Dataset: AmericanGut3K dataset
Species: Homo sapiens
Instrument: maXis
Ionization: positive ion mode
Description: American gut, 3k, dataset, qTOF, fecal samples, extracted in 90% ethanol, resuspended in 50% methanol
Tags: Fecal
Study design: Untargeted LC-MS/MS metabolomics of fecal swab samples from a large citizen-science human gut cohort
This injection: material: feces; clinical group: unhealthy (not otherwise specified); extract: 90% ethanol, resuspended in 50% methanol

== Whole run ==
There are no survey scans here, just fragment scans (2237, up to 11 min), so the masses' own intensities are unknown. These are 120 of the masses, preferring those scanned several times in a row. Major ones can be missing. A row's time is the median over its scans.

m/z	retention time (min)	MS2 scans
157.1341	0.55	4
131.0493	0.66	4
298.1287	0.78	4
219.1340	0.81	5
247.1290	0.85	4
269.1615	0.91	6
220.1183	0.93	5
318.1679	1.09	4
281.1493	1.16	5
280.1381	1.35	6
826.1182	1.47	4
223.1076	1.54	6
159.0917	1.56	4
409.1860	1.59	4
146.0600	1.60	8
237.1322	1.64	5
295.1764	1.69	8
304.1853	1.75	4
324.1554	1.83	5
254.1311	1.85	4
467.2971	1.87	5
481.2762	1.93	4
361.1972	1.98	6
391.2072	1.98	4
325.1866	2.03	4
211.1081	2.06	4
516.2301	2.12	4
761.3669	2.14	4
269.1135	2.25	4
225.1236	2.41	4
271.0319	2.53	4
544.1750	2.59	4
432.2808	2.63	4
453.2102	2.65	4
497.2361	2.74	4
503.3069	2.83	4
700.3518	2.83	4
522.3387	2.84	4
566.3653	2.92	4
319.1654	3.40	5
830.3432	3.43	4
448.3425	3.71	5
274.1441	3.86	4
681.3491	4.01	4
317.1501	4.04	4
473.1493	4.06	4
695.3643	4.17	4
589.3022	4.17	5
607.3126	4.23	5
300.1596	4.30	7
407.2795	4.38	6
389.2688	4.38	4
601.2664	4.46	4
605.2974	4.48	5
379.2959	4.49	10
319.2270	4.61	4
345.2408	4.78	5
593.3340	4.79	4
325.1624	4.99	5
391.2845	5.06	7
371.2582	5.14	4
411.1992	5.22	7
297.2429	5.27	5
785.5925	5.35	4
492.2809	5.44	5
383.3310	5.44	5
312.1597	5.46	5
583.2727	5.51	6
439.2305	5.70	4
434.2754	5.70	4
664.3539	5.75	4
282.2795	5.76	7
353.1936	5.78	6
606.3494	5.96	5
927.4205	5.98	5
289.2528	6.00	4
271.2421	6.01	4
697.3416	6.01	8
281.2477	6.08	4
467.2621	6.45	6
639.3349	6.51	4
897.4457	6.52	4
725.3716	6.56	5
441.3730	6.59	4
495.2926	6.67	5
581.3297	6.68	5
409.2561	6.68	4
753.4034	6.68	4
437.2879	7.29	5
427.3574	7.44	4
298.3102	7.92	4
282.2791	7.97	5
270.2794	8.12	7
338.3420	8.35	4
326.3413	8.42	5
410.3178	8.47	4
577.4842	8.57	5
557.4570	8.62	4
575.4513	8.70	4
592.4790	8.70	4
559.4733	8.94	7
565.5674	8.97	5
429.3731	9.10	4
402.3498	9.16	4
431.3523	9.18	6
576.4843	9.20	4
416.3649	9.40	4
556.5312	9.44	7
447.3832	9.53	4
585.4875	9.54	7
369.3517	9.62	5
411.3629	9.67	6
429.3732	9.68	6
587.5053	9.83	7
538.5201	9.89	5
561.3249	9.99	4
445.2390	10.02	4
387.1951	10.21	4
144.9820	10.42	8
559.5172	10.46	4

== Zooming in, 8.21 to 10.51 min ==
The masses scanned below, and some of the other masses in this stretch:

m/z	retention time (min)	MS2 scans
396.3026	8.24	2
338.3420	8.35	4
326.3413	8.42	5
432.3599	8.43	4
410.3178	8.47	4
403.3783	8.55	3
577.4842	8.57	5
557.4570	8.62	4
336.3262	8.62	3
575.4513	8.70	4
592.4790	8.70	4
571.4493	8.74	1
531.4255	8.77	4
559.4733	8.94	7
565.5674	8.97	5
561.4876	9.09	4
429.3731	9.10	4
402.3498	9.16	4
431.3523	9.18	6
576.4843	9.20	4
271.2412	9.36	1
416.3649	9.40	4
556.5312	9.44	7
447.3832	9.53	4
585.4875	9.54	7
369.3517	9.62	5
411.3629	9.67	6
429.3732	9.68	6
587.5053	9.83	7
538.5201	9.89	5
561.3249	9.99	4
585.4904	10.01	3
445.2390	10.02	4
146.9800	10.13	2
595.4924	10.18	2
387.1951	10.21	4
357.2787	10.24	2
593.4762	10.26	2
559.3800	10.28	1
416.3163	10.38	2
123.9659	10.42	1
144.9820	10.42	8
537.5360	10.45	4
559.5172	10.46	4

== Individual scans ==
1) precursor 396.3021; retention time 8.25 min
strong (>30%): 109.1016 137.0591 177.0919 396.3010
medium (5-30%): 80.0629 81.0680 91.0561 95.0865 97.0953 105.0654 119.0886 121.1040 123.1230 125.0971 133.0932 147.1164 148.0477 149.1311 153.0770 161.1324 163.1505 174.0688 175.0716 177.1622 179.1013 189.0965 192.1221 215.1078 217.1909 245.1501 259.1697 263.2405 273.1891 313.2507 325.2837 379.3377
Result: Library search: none. Formula: undetermined. Small ions: 161.1324 C12H17+, 153.0770 C6H9N4O+, 147.1164 C11H15+, 109.1016 C8H13+, 105.0654 C3H9N2O2+.

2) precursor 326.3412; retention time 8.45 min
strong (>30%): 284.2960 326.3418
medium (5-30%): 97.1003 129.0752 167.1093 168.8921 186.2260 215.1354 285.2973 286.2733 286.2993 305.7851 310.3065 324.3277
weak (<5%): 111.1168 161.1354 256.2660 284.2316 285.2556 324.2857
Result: Ion formula C21H44NO+; adduct and structure open.
Assigned peaks: m/z 97.1003 C7H13+; m/z 111.1168 C8H15+; m/z 284.2960 C18H38NO+ (loss of C3H6); m/z 326.3418 precursor
Chance of each structure for C21H43NO [M+H]+: N-propyloctadecanamide, CCCCCCCCCCCCCCCCCC(=O)NCCC, p=13%; other, p=87%

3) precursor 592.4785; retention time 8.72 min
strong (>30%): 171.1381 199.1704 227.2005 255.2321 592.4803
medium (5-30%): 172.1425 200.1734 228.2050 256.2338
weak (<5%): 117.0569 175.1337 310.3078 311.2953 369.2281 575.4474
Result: Likely formula C32H62O8 ([M+NH4]+, ion C32H66NO8+). Class: Glycerolipids.
Assigned peaks: m/z 171.1381 C10H19O2+; m/z 175.1337 C9H19O3+; m/z 227.2005 C14H27O2+; m/z 255.2321 C16H31O2+; m/z 592.4803 precursor
Chance of each structure for C32H62O8 [M+NH4]+: CCCCCCCCCCCCCC(=O)OCCOCCOCCOCCOCCOC(=O)CCCCCCC (in silico), p=20%; CCCCCCCCCCCC(=O)OCCOCCOCCOCCOCCOC(=O)CCCCCCCCC, p=4%; other, p=76%

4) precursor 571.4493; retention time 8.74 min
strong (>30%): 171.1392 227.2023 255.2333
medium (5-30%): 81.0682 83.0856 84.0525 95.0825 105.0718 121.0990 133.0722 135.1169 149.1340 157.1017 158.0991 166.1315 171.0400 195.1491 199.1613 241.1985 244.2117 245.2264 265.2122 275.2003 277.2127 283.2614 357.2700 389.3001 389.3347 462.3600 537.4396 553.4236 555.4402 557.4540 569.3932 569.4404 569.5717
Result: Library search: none. Formula: undetermined. Small ions: 171.0400 C6H7N2O4+, 157.1017 C12H13+, 135.1169 C10H15+, 83.0856 C6H11+.

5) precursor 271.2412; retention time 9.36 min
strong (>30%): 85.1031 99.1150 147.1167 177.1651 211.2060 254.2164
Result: Ion formula probably C20H31+. A better scan would help confirm this.

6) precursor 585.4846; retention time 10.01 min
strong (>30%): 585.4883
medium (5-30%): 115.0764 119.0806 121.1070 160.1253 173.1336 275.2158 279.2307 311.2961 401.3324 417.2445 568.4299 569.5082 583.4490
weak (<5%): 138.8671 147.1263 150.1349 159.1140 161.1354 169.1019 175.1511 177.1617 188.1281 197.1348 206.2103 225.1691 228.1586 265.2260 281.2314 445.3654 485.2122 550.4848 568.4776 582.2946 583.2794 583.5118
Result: Ion formula probably C36H66NaO4+. Another ion of the same compound would help confirm this.

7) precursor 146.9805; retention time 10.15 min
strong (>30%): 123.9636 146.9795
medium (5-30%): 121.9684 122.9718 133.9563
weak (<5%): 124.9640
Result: Reads as inorganic or metal-containing ion.

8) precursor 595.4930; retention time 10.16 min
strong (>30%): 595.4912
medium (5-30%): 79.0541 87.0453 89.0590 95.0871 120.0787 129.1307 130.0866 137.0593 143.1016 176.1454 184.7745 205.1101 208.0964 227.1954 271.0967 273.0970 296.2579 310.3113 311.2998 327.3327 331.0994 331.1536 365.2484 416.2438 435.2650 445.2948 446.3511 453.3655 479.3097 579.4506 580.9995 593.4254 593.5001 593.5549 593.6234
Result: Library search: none. Formula: undetermined. Small ions: 130.0866 C6H12NO2+, 89.0590 C4H9O2+, 79.0541 C6H7+. Commonly read as 89.0590 (polyethylene glycol unit), though other structures fit.

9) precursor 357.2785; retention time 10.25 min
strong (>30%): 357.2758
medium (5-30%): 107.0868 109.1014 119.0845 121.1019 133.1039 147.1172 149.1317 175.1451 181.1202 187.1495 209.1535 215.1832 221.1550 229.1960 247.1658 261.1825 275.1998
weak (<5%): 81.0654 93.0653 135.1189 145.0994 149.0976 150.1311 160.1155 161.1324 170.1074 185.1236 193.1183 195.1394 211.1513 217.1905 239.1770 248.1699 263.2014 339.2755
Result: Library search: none. Formula: undetermined. Small ions: 161.1324 C12H17+, 147.1172 C11H15+, 121.1019 C9H13+, 109.1014 C8H13+.

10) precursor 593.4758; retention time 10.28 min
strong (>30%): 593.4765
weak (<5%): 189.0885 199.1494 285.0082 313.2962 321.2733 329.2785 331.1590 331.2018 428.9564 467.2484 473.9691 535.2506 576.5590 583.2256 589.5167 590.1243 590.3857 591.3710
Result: Ion formula probably C36H65O6+. A better scan would help confirm this.

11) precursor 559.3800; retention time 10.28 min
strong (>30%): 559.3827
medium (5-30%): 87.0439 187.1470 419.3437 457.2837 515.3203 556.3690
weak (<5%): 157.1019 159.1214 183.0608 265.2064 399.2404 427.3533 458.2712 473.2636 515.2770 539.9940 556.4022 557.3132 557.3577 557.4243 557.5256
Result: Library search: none. Formula: undetermined. Small ions: 157.1019 C12H13+, 87.0439 C4H7O2+.

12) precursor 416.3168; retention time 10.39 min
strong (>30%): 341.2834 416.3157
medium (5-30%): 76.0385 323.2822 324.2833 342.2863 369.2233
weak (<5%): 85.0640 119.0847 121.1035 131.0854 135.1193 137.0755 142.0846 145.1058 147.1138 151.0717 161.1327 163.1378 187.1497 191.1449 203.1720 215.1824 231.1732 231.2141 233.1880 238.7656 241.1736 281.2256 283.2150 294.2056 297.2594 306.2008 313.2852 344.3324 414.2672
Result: Ion formula C26H42NO3+; adduct and structure open.

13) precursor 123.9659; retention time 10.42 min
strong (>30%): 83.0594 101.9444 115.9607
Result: Reads as inorganic or metal-containing ion. A better scan would help confirm this.

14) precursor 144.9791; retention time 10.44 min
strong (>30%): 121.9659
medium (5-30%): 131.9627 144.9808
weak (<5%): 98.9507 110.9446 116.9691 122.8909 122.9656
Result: Reads as inorganic or metal-containing ion. A better scan would help confirm this.

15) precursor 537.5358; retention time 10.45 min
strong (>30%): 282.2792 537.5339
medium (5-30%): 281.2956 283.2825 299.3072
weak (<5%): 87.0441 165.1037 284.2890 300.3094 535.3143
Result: [M+H]+ of C34H68N2O2; a weak lead is N-[2-(hexadecanoylamino)ethyl]hexadecanamide, CCCCCCCCCCCCCCCC(=O)NCCNC(=O)CCCCCCCCCCCCCCC or something close to it. Class: Fatty Acyls.
Assigned peaks: m/z 281.2956 C18H37N2+; m/z 282.2792 C18H36NO+; m/z 299.3072 C18H39N2O+; m/z 537.5339 precursor

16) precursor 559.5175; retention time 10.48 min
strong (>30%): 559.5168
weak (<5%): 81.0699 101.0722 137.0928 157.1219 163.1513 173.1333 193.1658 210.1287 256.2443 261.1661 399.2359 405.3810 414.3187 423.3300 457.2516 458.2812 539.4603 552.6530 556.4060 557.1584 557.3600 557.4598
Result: Comes out with scan 15, and the two masses fit one molecule, C34H68N2O2, as [M+H]+ there and [M+Na]+ here. That would make the ion C34H68N2NaO2+.

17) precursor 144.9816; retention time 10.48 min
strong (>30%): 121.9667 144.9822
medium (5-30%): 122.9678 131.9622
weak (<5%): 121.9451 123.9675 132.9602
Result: Reads as inorganic or metal-containing ion.

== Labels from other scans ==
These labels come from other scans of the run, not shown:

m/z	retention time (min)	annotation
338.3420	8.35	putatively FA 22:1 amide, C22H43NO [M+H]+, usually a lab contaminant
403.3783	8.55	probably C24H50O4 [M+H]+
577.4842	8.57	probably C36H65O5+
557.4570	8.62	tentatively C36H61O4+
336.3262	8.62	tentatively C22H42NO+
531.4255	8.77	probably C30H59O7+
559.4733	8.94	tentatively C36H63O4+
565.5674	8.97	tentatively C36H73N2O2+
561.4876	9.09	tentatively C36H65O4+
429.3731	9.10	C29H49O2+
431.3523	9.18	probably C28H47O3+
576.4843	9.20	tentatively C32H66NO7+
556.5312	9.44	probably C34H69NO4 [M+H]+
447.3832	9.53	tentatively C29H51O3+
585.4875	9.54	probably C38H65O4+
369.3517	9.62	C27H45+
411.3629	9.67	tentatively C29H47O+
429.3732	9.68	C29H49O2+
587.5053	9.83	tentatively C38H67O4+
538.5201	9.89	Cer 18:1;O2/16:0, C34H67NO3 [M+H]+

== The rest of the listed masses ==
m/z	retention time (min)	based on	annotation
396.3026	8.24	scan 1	unlabelled
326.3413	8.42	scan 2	C21H44NO+
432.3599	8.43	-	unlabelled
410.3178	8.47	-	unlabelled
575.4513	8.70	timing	probably [M+H]+ of the molecule that gives 592.4790 (C32H62O8)
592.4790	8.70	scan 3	probably C32H62O8 [M+NH4]+
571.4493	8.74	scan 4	unlabelled
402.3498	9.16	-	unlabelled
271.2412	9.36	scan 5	tentatively C20H31+
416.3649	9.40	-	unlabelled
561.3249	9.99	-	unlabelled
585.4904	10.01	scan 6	tentatively C36H66NaO4+
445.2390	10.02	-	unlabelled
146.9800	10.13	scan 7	probably an inorganic or metal-containing ion
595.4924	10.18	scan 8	unlabelled
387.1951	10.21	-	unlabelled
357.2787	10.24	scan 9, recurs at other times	unlabelled (perhaps background, or a peak's tail)
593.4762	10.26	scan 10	tentatively C36H65O6+
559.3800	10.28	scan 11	unlabelled
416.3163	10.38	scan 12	probably C26H42NO3+
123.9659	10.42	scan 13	probably an inorganic or metal-containing ion
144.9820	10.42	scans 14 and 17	probably an inorganic or metal-containing ion
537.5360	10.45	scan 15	tentatively N-[2-(hexadecanoylamino)ethyl]hexadecanamide or an isomer, C34H68N2O2 [M+H]+, usually a lab contaminant
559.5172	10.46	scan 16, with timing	probably [M+Na]+ of the molecule that gives 537.5360 (tentatively N-[2-(hexadecanoylamino)ethyl]hexadecanamide or an isomer), usually a lab contaminant

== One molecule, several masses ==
- At 8.70 min, 2 masses probably come from one molecule, C32H62O8: 592.4790 [M+NH4]+ and 575.4513 [M+H]+.
- At 10.45 min, 2 masses probably come from one molecule, tentatively N-[2-(hexadecanoylamino)ethyl]hexadecanamide or an isomer (C34H68N2O2), usually a lab contaminant: 537.5360 [M+H]+ and 559.5172 [M+Na]+.